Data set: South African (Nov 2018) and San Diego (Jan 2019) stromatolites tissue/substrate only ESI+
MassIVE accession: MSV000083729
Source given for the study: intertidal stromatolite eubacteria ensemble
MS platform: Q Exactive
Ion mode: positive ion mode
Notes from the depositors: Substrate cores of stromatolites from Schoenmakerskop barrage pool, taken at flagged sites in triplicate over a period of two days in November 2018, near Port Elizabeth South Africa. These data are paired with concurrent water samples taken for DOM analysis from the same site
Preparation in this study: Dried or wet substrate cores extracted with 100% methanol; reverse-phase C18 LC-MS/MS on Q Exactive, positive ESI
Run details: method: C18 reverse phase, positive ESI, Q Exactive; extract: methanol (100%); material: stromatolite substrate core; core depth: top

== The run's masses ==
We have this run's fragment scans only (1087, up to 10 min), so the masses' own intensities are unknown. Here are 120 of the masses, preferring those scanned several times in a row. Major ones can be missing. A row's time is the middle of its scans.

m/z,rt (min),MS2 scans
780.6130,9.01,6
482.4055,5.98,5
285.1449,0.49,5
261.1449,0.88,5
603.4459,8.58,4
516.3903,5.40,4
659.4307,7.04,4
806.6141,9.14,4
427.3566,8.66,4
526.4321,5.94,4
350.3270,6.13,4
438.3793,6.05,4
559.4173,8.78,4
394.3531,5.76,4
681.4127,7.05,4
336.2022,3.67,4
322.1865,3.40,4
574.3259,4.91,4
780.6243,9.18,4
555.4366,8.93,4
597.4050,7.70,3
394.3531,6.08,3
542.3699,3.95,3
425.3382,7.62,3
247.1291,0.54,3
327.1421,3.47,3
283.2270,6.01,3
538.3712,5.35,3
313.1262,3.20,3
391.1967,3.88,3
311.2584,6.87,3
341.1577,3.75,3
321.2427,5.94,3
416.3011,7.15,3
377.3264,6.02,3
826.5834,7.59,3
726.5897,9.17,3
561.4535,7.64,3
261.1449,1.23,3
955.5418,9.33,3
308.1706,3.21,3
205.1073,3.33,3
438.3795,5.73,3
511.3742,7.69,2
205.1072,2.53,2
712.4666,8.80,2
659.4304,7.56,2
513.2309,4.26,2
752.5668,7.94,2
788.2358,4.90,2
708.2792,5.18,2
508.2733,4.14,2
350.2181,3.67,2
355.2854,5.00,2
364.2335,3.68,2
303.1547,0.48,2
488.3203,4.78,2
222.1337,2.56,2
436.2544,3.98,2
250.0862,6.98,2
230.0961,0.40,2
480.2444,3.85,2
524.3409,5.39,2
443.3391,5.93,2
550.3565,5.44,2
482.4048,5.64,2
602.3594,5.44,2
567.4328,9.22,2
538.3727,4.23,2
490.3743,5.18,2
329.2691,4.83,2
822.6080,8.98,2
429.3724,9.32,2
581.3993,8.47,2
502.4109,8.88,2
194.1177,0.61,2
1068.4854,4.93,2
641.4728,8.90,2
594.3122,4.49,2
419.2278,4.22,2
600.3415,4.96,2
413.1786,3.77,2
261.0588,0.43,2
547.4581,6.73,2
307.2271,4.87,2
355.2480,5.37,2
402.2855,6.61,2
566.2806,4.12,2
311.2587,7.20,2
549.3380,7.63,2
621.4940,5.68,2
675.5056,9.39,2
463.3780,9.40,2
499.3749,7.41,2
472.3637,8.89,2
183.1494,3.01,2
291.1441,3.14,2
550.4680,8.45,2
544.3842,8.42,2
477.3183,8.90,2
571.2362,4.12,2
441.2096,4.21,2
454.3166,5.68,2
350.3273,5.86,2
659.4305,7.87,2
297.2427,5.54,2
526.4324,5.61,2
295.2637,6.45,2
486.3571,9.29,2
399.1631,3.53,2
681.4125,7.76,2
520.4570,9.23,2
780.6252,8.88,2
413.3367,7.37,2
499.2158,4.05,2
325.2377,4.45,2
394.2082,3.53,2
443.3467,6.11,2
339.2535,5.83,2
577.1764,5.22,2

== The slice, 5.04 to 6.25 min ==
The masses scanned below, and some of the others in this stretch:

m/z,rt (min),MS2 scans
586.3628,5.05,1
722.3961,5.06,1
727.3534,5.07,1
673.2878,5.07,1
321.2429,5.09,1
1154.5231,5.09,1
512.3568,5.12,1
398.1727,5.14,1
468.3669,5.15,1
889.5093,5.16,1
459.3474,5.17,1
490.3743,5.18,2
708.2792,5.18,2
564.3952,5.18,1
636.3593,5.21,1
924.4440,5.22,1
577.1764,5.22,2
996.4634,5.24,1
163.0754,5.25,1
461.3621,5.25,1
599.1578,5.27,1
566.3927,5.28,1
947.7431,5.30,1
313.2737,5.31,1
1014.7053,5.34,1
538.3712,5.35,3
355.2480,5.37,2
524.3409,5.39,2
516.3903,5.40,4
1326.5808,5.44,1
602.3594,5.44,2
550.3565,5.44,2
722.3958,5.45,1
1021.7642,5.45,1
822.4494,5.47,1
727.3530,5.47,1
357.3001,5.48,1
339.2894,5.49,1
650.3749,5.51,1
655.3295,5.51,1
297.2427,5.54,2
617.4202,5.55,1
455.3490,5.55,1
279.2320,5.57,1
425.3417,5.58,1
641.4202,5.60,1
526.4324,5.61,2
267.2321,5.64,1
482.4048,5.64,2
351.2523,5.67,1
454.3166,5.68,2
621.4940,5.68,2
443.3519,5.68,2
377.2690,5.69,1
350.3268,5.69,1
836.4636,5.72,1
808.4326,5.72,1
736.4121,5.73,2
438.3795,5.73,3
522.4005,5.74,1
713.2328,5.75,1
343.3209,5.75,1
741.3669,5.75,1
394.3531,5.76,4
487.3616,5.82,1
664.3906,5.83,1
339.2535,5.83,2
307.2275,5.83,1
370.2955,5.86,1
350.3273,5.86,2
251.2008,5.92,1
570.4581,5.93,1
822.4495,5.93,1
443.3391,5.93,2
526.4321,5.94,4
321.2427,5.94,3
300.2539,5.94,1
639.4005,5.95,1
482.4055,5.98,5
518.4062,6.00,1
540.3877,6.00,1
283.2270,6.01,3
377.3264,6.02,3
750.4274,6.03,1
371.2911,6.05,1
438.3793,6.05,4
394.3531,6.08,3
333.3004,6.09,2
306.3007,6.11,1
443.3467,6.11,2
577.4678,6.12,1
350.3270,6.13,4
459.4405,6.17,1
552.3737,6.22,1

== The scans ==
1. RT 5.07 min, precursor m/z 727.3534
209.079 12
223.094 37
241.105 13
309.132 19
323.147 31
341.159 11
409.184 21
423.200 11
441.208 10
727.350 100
C34H56NaO15+; most likely C34H56O15 as [M+Na]+. No structure assigned. Estimated probability 0.94. Likely class: Carboxylic acids and derivatives.
Fragment ions: 727.350 precursor; 441.208 C20H34NaO9+; 409.184 C19H30NaO8+; 341.159 C17H25O7+; 323.147 C15H24NaO6+; 309.132 C14H22NaO6+; 241.105 C10H18NaO5+; 223.094 C10H16NaO4+; 209.079 C9H14NaO4+

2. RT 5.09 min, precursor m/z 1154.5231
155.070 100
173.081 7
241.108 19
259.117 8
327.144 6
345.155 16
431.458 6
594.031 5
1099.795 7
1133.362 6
C52H84NO27+; most likely C52H80O27 as [M+NH4]+. No structure assigned. Estimated probability 0.86. Likely class: Carboxylic acids and derivatives.
Fragment ions: 345.155 C16H25O8+; 327.144 C16H23O7+; 259.117 C12H19O6+; 241.108 C12H17O5+; 173.081 C8H13O4+; 155.070 C8H11O3+
Possible structures for C52H80O27 [M+NH4]+ (probability): CC(O)CC(=O)OC(C)CC(=O)OC(C)CC(=O)OC(C)CC(=O)OC(C)CC(=O)OC(C)CC(=O)OC(C)CC(=O)OC(C)CC(=O)OC(C)CC(=O)OC(C)CC(=O)OC(C)CC(=O)OC(C)CC(=O)OC(C)CC(=O)O (in silico): 0.19; something else: 0.81

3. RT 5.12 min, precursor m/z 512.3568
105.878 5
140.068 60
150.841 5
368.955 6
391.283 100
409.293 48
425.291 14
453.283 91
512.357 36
[M+Na]+ of C26H51NO7; probably LDGCC 16:0, CCCCCCCCCCCCCCCC(=O)OCC(O)COC(OCC[N+](C)(C)C)C(=O)[O-] or a near isomer. This ion alone may not settle the call. Estimated probability 0.78.
Fragment ions: 512.357 precursor; 453.283 C23H42NaO7+; 425.291 C24H41O6+; 391.283 C22H40NaO4+; 140.068 C5H11NNaO2+

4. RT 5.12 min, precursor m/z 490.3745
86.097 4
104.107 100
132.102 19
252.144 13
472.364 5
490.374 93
Comes out with scan 3, and the two masses fit one molecule, C26H51NO7, as [M+Na]+ there and [M+H]+ here. [M+H]+ of C26H51NO7; probably LDGCC 16:0, CCCCCCCCCCCCCCCC(=O)OCC(O)COC(OCC[N+](C)(C)C)C(=O)[O-] or a near isomer. Estimated probability 0.83.
Fragment ions: 490.374 precursor; 472.364 C26H50NO6+; 252.144 C10H22NO6+; 132.102 C6H14NO2+; 104.107 C5H14NO+
Possible structures for C26H51NO7 [M+H]+ (probability): LDGCC 16:0, CCCCCCCCCCCCCCCC(=O)OCC(O)COC(OCC[N+](C)(C)C)C(=O)[O-]: 0.36; something else: 0.64

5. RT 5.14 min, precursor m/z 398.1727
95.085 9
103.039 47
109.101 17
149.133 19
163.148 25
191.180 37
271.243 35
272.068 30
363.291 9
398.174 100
Low-mass fragments fit 163.148 C12H19+, 149.133 C11H17+, 109.101 C8H13+, 103.039 C4H7O3+, 95.085 C7H11+.

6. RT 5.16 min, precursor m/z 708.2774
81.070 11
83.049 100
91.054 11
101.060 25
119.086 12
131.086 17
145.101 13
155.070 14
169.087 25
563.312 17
Low-mass fragments fit 155.070 C8H11O3+, 145.101 C11H13+, 131.086 C10H11+, 119.086 C9H11+, 101.060 C5H9O2+, 91.054 C7H7+, 83.049 C5H7O+, 81.070 C6H9+.

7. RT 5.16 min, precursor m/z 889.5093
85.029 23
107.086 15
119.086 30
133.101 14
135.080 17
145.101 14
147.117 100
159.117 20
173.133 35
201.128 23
C52H73O12+; most likely C52H72O12 as [M+H]+. No structure assigned. Estimated probability 0.97. Likely class: Prenol lipids.
Fragment ions: 201.128 C14H17O+; 173.133 C13H17+; 159.117 C12H15+; 147.117 C11H15+; 145.101 C11H13+; 135.080 C9H11O+; 133.101 C10H13+; 119.086 C9H11+; 107.086 C8H11+; 85.029 C4H5O2+
Possible structures for C52H72O12 [M+H]+ (probability): astaxanthin dirhamnoside, CC(C=CC=C(C)C=CC1=C(C)C(=O)C(OC2OC(C)C(O)C(O)C2O)CC1(C)C)=CC=CC=C(C)C=CC=C(C)C=CC1=C(C)C(=O)C(OC2OC(C)C(O)C(O)C2O)CC1(C)C: 0.28; something else: 0.72

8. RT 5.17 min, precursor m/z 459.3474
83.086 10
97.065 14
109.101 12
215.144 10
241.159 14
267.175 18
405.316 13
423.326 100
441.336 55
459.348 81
Composition C29H47O4+; not identified further. Estimated probability 0.99. Likely class: Steroids and steroid derivatives.
Fragment ions: 459.348 precursor; 441.336 C29H45O3+; 423.326 C29H43O2+; 405.316 C29H41O+; 241.159 C17H21O+; 215.144 C15H19O+; 109.101 C8H13+; 97.065 C6H9O+; 83.086 C6H11+

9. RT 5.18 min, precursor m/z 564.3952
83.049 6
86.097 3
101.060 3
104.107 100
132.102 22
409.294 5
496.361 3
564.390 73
Low-mass fragments fit 132.102 C6H14NO2+, 104.107 C5H14NO+, 83.049 C5H7O+. Often a marker: 104.107 (choline); isomers are possible.

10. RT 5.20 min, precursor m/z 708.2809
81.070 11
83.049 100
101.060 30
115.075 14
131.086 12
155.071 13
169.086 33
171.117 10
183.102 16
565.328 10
Low-mass fragments fit 171.117 C13H15+, 155.071 C8H11O3+, 131.086 C10H11+, 115.075 C6H11O2+, 101.060 C5H9O2+, 83.049 C5H7O+, 81.070 C6H9+. Tentative formulas, best first: C41H42NO10+, score 0.49.

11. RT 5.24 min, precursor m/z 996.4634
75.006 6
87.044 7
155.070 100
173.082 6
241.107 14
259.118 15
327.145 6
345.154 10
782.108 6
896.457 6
Low-mass fragments fit 155.070 C8H11O3+, 87.044 C4H7O2+.

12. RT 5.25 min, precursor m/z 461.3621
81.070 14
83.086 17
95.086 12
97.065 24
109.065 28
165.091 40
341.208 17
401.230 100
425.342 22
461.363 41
Best ion formula, uncertain: C29H49O4+. Estimated probability 0.86. Likely class: Steroids and steroid derivatives.
Fragment ions: 461.363 precursor; 425.342 C29H45O2+; 165.091 C10H13O2+; 109.065 C7H9O+; 97.065 C6H9O+; 95.086 C7H11+; 83.086 C6H11+; 81.070 C6H9+
Possible structures for C29H48O4 [M+H]+ (probability): Lexacalcitol, C=C1C(=CC=C2CCCC3(C)C2CCC3C(C)OCCCC(O)(CC)CC)CC(O)CC1O: 0.47; CC(=CC(C)C1CCC2C3=CC(O)C4(O)CC(O)CCC4(C)C3(O)CCC21C)C(C)C(C)C: 0.03; something else: 0.50

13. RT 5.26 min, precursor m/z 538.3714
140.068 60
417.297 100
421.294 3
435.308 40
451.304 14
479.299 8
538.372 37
C28H53NNaO7+; most likely C28H53NO7 as [M+Na]+. No structure assigned. Estimated probability 0.71.
Fragment ions: 538.372 precursor; 479.299 C25H44NaO7+; 435.308 C24H44NaO5+; 417.297 C24H42NaO4+; 140.068 C5H11NNaO2+

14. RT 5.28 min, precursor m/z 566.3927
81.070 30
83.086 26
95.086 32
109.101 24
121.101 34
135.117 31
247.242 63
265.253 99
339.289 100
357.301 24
Low-mass fragments fit 135.117 C10H15+, 121.101 C9H13+, 109.101 C8H13+, 95.086 C7H11+, 83.086 C6H11+, 81.070 C6H9+. Tentative formulas, best first: C28H56NO10+, score 0.10.

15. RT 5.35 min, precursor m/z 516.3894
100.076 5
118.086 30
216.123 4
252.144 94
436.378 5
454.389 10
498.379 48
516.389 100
Appears at about the same time as scan 13, and together they fit one molecule, C28H53NO7, as [M+Na]+ there and [M+H]+ here. Tentatively LDGCC 18:1, CCCCCCCCC=CCCCCCCCC(=O)OCC(O)COC(OCC[N+](C)(C)C)C(=O)[O-] or a related isomer (C28H53NO7, [M+H]+). Estimated probability 0.70.
Fragment ions: 516.389 precursor; 498.379 C28H52NO6+; 454.389 C27H52NO4+; 436.378 C27H50NO3+; 252.144 C10H22NO6+; 216.123 C10H18NO4+; 118.086 C5H12NO2+; 100.076 C5H10NO+
Possible structures for C28H53NO7 [M+H]+ (probability): LDGCC 18:1, CCCCCCCCC=CCCCCCCCC(=O)OCC(O)COC(OCC[N+](C)(C)C)C(=O)[O-]: 0.28; something else: 0.72

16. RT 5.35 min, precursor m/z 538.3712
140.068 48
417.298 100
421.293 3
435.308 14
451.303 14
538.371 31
Comes out with scan 15, and together they fit one molecule, C28H53NO7, as [M+H]+ there and [M+Na]+ here. The ion is then C28H53NNaO7+.
Fragment ions: 538.371 precursor; 451.303 C24H44NaO6+; 435.308 C24H44NaO5+; 417.298 C24H42NaO4+; 140.068 C5H11NNaO2+

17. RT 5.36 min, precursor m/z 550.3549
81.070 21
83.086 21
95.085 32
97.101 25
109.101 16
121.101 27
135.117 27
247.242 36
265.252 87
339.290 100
Low-mass fragments fit 135.117 C10H15+, 121.101 C9H13+, 109.101 C8H13+, 97.101 C7H13+, 95.085 C7H11+, 83.086 C6H11+, 81.070 C6H9+. Tentative formulas, best first: C34H48NO5+, score 0.20.

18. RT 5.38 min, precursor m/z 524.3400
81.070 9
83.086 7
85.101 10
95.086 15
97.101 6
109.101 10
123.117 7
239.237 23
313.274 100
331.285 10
Low-mass fragments fit 123.117 C9H15+, 109.101 C8H13+, 97.101 C7H13+, 95.086 C7H11+, 85.101 C6H13+, 83.086 C6H11+, 81.070 C6H9+. Tentative formulas, best first: C29H50NO5S+, score 0.47; C32H46NO5+, score 0.11.

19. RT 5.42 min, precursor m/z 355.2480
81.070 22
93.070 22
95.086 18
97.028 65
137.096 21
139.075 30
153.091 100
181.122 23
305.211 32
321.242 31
C20H35O5+; most likely C20H34O5 as [M+H]+. No structure assigned. Estimated probability 0.77.
Fragment ions: 305.211 C19H29O3+; 181.122 C11H17O2+; 153.091 C9H13O2+; 139.075 C8H11O2+; 137.096 C9H13O+; 97.028 C5H5O2+; 95.086 C7H11+; 93.070 C7H9+; 81.070 C6H9+

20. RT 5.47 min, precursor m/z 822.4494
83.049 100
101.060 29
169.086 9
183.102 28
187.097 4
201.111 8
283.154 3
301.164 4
Best ion formula, uncertain: C39H68NO17+. Estimated probability 0.51.
Fragment ions: 201.111 C10H17O4+; 183.102 C10H15O3+; 169.086 C9H13O3+; 101.060 C5H9O2+; 83.049 C5H7O+

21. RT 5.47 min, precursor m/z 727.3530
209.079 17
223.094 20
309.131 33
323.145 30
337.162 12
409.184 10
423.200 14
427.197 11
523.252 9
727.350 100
C34H56NaO15+; most likely C34H56O15 as [M+Na]+. No structure assigned. Estimated probability 0.87. Likely class: Carboxylic acids and derivatives. This ion alone may not settle the call.
Fragment ions: 727.350 precursor; 427.197 C21H31O9+; 409.184 C19H30NaO8+; 337.162 C16H26NaO6+; 323.145 C24H19O+; 309.131 C14H22NaO6+; 223.094 C10H16NaO4+; 209.079 C9H14NaO4+

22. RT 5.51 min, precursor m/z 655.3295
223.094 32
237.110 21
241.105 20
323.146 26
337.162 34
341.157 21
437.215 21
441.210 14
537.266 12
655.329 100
Tentatively COC(=O)C(OC(=O)C(OC(=O)C(OC(=O)C(OC(=O)C(OC(=O)C(O)C(C)C)C(C)C)C(C)C)C(C)C)C(C)C)C(C)C (C31H52O13, [M+Na]+). Estimated probability 0.64. Likely class: Carboxylic acids and derivatives.
Fragment ions: 655.329 precursor; 537.266 C26H42NaO10+; 441.210 C20H34NaO9+; 437.215 C21H34NaO8+; 341.157 C15H26NaO7+; 337.162 C16H26NaO6+; 323.146 C15H24NaO6+; 241.105 C10H18NaO5+; 237.110 C11H18NaO4+; 223.094 C10H16NaO4+
Possible structures for C31H52O13 [M+Na]+ (probability): COC(=O)C(OC(=O)C(OC(=O)C(OC(=O)C(OC(=O)C(OC(=O)C(O)C(C)C)C(C)C)C(C)C)C(C)C)C(C)C)C(C)C: 0.64; something else: 0.36

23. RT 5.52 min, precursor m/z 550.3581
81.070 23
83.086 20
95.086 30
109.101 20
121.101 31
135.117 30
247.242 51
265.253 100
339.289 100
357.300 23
C27H52NO10+; most likely C27H48O10 as [M+NH4]+. No structure assigned. Estimated probability 0.99.
Fragment ions: 357.300 C21H41O4+; 339.289 C21H39O3+; 265.253 C18H33O+; 247.242 C18H31+; 135.117 C10H15+; 121.101 C9H13+; 109.101 C8H13+; 95.086 C7H11+; 83.086 C6H11+; 81.070 C6H9+
Possible structures for C27H48O10 [M+NH4]+ (probability): CCCCCCCCC=CCCCCCCCC(=O)OCC(O)COC1OC(C(=O)O)C(O)C(O)C1O (in silico): 0.06; CCCCCCCCC=CCCCCCCCC(=O)OCC(CO)OC1OC(C(=O)O)C(O)C(O)C1O (in silico): 0.06; something else: 0.88

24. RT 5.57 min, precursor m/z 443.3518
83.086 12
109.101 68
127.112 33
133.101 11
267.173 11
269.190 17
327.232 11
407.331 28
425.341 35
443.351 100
Composition C29H47O3+; not identified further. Estimated probability 1.00. Likely class: Steroids and steroid derivatives.
Fragment ions: 443.351 precursor; 425.341 C29H45O2+; 407.331 C29H43O+; 327.232 C22H31O2+; 269.190 C19H25O+; 133.101 C10H13+; 127.112 C8H15O+; 109.101 C8H13+; 83.086 C6H11+

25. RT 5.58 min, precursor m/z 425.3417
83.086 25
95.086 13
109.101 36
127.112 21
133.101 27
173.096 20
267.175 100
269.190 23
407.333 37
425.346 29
Composition C29H45O2+; not identified further. Estimated probability 1.00. Likely class: Steroids and steroid derivatives.
Fragment ions: 425.346 precursor; 407.333 C29H43O+; 269.190 C19H25O+; 267.175 C19H23O+; 173.096 C12H13O+; 133.101 C10H13+; 127.112 C8H15O+; 109.101 C8H13+; 95.086 C7H11+; 83.086 C6H11+

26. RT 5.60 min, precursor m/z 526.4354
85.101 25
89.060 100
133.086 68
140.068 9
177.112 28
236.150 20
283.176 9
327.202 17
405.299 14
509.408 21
Composition C27H60NO8+; not identified further. Estimated probability 0.99. Likely class: Organooxygen compounds.
Fragment ions: 327.202 C14H31O8+; 283.176 C12H27O7+; 236.150 C10H22NO5+; 85.101 C6H13+

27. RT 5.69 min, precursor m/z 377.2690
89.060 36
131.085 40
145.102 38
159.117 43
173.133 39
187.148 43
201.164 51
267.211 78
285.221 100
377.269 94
Probably MG 20:5, C23H36O4, as [M+H]+. Estimated probability 0.80.
Fragment ions: 377.269 precursor; 285.221 C20H29O+; 267.211 C20H27+; 201.164 C15H21+; 187.148 C14H19+; 173.133 C13H17+; 159.117 C12H15+; 145.102 C11H13+; 131.085 C10H11+

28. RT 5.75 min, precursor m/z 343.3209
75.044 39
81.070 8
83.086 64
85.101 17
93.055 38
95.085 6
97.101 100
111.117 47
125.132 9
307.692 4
Probably MG O-18:1, C21H42O3, as [M+H]+. Estimated probability 0.75.
Fragment ions: 125.132 C9H17+; 111.117 C8H15+; 97.101 C7H13+; 95.085 C7H11+; 93.055 C3H9O3+; 85.101 C6H13+; 83.086 C6H11+; 81.070 C6H9+; 75.044 C3H7O2+

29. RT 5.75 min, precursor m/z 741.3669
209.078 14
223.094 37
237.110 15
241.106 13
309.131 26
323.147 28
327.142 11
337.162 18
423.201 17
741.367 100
Tentative formulas, best first: C35H58NaO15+, score 0.10.

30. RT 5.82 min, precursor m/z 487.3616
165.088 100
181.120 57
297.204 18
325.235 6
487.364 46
C25H52NaO7+; most likely C25H52O7 as [M+Na]+. No structure assigned. Estimated probability 0.93. Likely class: Organooxygen compounds. This ion alone may not settle the call.
Fragment ions: 487.364 precursor; 325.235 C17H34NaO4+; 297.204 C15H30NaO4+; 181.120 C9H18NaO2+

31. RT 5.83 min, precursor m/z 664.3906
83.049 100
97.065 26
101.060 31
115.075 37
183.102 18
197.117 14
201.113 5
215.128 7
C32H58NO13+; most likely C32H54O13 as [M+NH4]+. No structure assigned. Estimated probability 0.91.
Fragment ions: 215.128 C11H19O4+; 201.113 C10H17O4+; 197.117 C11H17O3+; 183.102 C10H15O3+; 115.075 C6H11O2+; 101.060 C5H9O2+; 97.065 C6H9O+; 83.049 C5H7O+

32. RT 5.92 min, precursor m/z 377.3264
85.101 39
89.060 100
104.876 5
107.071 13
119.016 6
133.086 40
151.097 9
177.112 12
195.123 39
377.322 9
Composition C21H45O5+; not identified further. Estimated probability 1.00. Likely class: Organooxygen compounds.
Fragment ions: 377.322 precursor; 195.123 C8H19O5+; 151.097 C6H15O4+; 107.071 C4H11O3+; 85.101 C6H13+

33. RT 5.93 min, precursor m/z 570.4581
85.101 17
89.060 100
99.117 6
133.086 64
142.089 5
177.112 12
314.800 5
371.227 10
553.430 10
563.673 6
C29H64NO9+; most likely C29H60O9 as [M+NH4]+. No structure assigned. Estimated probability 0.92. Likely class: Organooxygen compounds.
Fragment ions: 553.430 C29H61O9+; 371.227 C16H35O9+; 177.112 C8H17O4+; 133.086 C6H13O3+; 99.117 C7H15+; 89.060 C4H9O2+; 85.101 C6H13+
Possible structures for C29H60O9 [M+NH4]+ (probability): CCCCCCCCCCCC(C)OCCOCCOCCOCCOCCOCCOCCOCCO: 0.26; CCCCCCCCCCCCCOCCOCCOCCOCCOCCOCCOCCOCCO: 0.14; CCCCCCCCCCC(CC)OCCOCCOCCOCCOCCOCCOCCOCCO (in silico): 0.04; CCCCCCC(CCCCCC)OCCOCCOCCOCCOCCOCCOCCOCCO (in silico): 0.03; something else: 0.53

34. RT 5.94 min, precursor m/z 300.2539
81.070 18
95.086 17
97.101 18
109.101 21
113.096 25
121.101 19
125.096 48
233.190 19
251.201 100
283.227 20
Composition C17H34NO3+; not identified further. Estimated probability 1.00.
Fragment ions: 283.227 C17H31O3+; 251.201 C16H27O2+; 233.190 C16H25O+; 125.096 C8H13O+; 121.101 C9H13+; 113.096 C7H13O+; 109.101 C8H13+; 97.101 C7H13+; 95.086 C7H11+; 81.070 C6H9+

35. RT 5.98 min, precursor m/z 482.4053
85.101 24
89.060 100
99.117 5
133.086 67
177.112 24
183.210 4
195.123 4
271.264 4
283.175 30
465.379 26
C25H56NO7+; most likely C25H52O7 as [M+NH4]+. No structure assigned. Estimated probability 0.99. Likely class: Organooxygen compounds.
Fragment ions: 465.379 C25H53O7+; 283.175 C12H27O7+; 195.123 C8H19O5+; 99.117 C7H15+; 85.101 C6H13+

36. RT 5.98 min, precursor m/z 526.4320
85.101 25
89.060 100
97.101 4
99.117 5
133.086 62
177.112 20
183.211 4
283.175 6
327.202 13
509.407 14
C27H60NO8+; most likely C27H56O8 as [M+NH4]+. No structure assigned. Estimated probability 0.96. Likely class: Organooxygen compounds.
Fragment ions: 509.407 C27H57O8+; 327.202 C14H31O8+; 283.175 C12H27O7+; 183.211 C13H27+; 99.117 C7H15+; 85.101 C6H13+
Possible structures for C27H56O8 [M+NH4]+ (probability): CCCCCCCCCCCCCOCCOCCOCCOCCOCCOCCOCCO: 0.19; CCCCCCCCCCCC(C)OCCOCCOCCOCCOCCOCCOCCO (in silico): 0.10; something else: 0.71

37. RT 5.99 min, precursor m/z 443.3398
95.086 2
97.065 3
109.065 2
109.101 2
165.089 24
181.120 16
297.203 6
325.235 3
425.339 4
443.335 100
Low-mass fragments fit 109.101 C8H13+, 109.065 C7H9O+, 95.086 C7H11+.

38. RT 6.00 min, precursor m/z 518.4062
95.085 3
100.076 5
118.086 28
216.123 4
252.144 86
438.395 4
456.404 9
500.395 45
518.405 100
Level 4: C28H55NO7 | [M+H]+.
Fragment ions: 518.405 precursor; 500.395 C28H54NO6+; 456.404 C27H54NO4+; 438.395 C27H52NO3+; 252.144 C10H22NO6+; 216.123 C10H18NO4+; 118.086 C5H12NO2+; 100.076 C5H10NO+

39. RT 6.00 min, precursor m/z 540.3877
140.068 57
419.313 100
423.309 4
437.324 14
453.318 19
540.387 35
Elutes with scan 38, and the two masses fit one molecule, C28H55NO7, as [M+H]+ there and [M+Na]+ here. Going by this scan only: Tentative formulas, best first: C28H55NNaO7+, score 0.38.

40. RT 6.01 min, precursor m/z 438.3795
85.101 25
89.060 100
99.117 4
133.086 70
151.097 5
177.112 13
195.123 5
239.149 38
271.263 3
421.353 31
C23H52NO6+; most likely C23H48O6 as [M+NH4]+. No structure assigned. Estimated probability 0.99. Likely class: Organooxygen compounds.
Fragment ions: 421.353 C23H49O6+; 239.149 C10H23O6+; 195.123 C8H19O5+; 151.097 C6H15O4+; 85.101 C6H13+

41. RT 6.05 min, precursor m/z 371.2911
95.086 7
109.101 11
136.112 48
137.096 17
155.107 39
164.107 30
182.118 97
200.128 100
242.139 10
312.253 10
Composition C20H39N2O4+; not identified further. Estimated probability 1.00. Likely class: Fatty Acyls.
Fragment ions: 312.253 C18H34NO3+; 242.139 C12H20NO4+; 200.128 C10H18NO3+; 182.118 C10H16NO2+; 164.107 C10H14NO+; 155.107 C9H15O2+; 137.096 C9H13O+; 136.112 C9H14N+; 109.101 C8H13+; 95.086 C7H11+

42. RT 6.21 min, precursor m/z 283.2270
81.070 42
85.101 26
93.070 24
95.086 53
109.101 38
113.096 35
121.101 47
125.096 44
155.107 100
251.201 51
Composition C17H31O3+; not identified further. Estimated probability 1.00. Likely class: Fatty Acyls.
Fragment ions: 251.201 C16H27O2+; 155.107 C9H15O2+; 125.096 C8H13O+; 121.101 C9H13+; 113.096 C7H13O+; 109.101 C8H13+; 95.086 C7H11+; 93.070 C7H9+; 85.101 C6H13+; 81.070 C6H9+

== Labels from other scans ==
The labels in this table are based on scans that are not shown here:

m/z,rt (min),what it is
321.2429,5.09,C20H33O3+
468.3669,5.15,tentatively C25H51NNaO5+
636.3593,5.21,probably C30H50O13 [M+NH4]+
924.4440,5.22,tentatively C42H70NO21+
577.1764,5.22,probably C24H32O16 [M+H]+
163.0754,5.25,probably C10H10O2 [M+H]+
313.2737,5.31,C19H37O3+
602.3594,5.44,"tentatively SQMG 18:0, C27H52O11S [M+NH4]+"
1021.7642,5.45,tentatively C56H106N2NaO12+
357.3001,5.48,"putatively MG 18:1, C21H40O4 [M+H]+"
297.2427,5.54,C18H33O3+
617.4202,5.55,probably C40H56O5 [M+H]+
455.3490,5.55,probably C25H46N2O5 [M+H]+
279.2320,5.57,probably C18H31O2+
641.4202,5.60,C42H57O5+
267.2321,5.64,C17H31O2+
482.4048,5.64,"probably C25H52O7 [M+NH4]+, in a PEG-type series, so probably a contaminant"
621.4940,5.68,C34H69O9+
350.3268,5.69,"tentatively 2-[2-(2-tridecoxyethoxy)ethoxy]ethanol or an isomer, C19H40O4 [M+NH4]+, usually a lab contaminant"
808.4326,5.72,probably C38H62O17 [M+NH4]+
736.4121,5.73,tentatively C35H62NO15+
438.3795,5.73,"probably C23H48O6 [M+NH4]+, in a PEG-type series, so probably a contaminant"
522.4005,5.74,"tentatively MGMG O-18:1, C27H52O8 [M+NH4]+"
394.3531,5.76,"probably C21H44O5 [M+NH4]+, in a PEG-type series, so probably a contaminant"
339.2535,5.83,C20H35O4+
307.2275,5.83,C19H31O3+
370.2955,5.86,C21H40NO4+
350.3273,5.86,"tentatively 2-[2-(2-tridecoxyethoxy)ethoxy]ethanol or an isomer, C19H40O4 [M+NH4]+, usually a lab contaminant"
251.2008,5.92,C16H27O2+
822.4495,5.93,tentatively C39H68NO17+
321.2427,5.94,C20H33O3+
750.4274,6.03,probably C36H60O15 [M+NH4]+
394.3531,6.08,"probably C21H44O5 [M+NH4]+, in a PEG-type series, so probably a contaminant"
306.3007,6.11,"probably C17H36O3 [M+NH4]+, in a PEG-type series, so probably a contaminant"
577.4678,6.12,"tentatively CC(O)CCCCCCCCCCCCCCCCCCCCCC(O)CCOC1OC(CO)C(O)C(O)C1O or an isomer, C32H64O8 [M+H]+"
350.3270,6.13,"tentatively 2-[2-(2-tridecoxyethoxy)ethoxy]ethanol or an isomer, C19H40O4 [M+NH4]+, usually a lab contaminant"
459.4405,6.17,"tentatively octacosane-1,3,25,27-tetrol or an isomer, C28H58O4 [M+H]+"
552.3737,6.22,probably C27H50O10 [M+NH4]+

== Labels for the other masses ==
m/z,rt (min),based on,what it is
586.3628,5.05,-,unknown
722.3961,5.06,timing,probably [M+NH4]+ of the molecule that gives 727.3534 (C34H56O15)
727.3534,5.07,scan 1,probably C34H56O15 [M+Na]+
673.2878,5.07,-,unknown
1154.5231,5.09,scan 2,probably C52H80O27 [M+NH4]+
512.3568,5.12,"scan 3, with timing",probably [M+Na]+ of the molecule that gives 490.3743 (likely LDGCC 16:0 or an isomer)
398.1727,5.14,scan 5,unknown
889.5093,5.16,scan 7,probably C52H72O12 [M+H]+
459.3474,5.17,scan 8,C29H47O4+
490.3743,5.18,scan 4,"likely LDGCC 16:0 or an isomer, C26H51NO7 [M+H]+"
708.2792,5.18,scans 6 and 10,unknown
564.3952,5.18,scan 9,unknown
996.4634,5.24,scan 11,unknown
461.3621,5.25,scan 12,tentatively C29H49O4+
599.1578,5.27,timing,probably [M+Na]+ of the molecule that gives 577.1764 (C24H32O16)
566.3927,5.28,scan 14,unknown
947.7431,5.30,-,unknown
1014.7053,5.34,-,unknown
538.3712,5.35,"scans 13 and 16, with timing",probably [M+Na]+ of the molecule that gives 516.3903 (tentatively LDGCC 18:1 or an isomer)
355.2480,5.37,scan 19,probably C20H34O5 [M+H]+
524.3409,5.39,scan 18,unknown
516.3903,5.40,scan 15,"tentatively LDGCC 18:1 or an isomer, C28H53NO7 [M+H]+"
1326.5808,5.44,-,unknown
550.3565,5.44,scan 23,probably C27H48O10 [M+NH4]+
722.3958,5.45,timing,probably [M+NH4]+ of the molecule that gives 727.3530 (C34H56O15)
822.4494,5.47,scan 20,tentatively C39H68NO17+
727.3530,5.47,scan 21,probably C34H56O15 [M+Na]+
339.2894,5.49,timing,probably [M+H-H2O]+ of the molecule that gives 357.3001 (putatively MG 18:1)
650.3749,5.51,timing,probably [M+NH4]+ of the molecule that gives 655.3295 (C31H52O13)
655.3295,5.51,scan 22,"tentatively COC(=O)C(OC(=O)C(OC(=O)C(OC(=O)C(OC(=O)C(OC(=O)C(O)C(C)C)C(C)C)C(C)C)C(C)C)C(C)C)C(C)C, C31H52O13 [M+Na]+"
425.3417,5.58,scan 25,C29H45O2+
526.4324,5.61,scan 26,"C27H60NO8+, in a PEG-type series, so probably a contaminant"
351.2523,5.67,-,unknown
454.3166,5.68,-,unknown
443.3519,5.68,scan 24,C29H47O3+
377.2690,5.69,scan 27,"likely MG 20:5, C23H36O4 [M+H]+"
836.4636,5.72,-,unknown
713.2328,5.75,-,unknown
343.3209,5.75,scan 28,"likely MG O-18:1, C21H42O3 [M+H]+"
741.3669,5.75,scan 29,unknown
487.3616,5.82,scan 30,probably C25H52O7 [M+Na]+
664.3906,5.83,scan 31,probably C32H54O13 [M+NH4]+
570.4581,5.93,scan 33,"probably C29H60O9 [M+NH4]+, in a PEG-type series, so probably a contaminant"
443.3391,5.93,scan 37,unknown
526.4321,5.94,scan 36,"probably C27H56O8 [M+NH4]+, in a PEG-type series, so probably a contaminant"
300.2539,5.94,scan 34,C17H34NO3+
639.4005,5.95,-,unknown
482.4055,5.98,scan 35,"probably C25H52O7 [M+NH4]+, in a PEG-type series, so probably a contaminant"
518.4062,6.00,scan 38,probably C28H55NO7 [M+H]+
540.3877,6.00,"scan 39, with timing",probably [M+Na]+ of the molecule that gives 518.4062 (C28H55NO7)
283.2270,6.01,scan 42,C17H31O3+
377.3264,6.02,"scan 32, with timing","probably [M+H]+ of the molecule that gives 394.3531 (C21H44O5), in a PEG-type series, so probably a contaminant"
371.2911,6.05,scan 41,C20H39N2O4+
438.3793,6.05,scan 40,"probably C23H48O6 [M+NH4]+, in a PEG-type series, so probably a contaminant"
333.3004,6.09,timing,"probably [M+H]+ of the molecule that gives 350.3270 (tentatively 2-[2-(2-tridecoxyethoxy)ethoxy]ethanol or an isomer), usually a lab contaminant"
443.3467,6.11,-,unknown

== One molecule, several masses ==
- At 5.07 min, 2 masses probably come from one molecule, C34H56O15: 727.3534 [M+Na]+ and 722.3961 [M+NH4]+.
- At 5.18 min, 2 masses probably come from one molecule, likely LDGCC 16:0 or an isomer (C26H51NO7): 490.3743 [M+H]+ and 512.3568 [M+Na]+.
- At 5.22 min, 2 masses probably come from one molecule, C24H32O16: 577.1764 [M+H]+ and 599.1578 [M+Na]+.
- At 5.40 min, 2 masses probably come from one molecule, tentatively LDGCC 18:1 or an isomer (C28H53NO7): 516.3903 [M+H]+ and 538.3712 [M+Na]+.
- At 5.47 min, 2 masses probably come from one molecule, C34H56O15: 727.3530 [M+Na]+ and 722.3958 [M+NH4]+.
- At 5.48 min, 2 masses probably come from one molecule, putatively MG 18:1 (C21H40O4): 357.3001 [M+H]+ and 339.2894 [M+H-H2O]+.
- At 5.51 min, 2 masses probably come from one molecule, tentatively COC(=O)C(OC(=O)C(OC(=O)C(OC(=O)C(OC(=O)C(OC(=O)C(O)C(C)C)C(C)C)C(C)C)C(C)C)C(C)C)C(C)C (C31H52O13): 655.3295 [M+Na]+ and 650.3749 [M+NH4]+.
- At 6.00 min, 2 masses probably come from one molecule, C28H55NO7: 518.4062 [M+H]+ and 540.3877 [M+Na]+.
- At 6.08 min, 2 masses probably come from one molecule, C21H44O5, in a PEG-type series, so probably a contaminant: 394.3531 [M+NH4]+ and 377.3264 [M+H]+.
- At 6.13 min, 2 masses probably come from one molecule, tentatively 2-[2-(2-tridecoxyethoxy)ethoxy]ethanol or an isomer (C19H40O4), usually a lab contaminant: 350.3270 [M+NH4]+ and 333.3004 [M+H]+.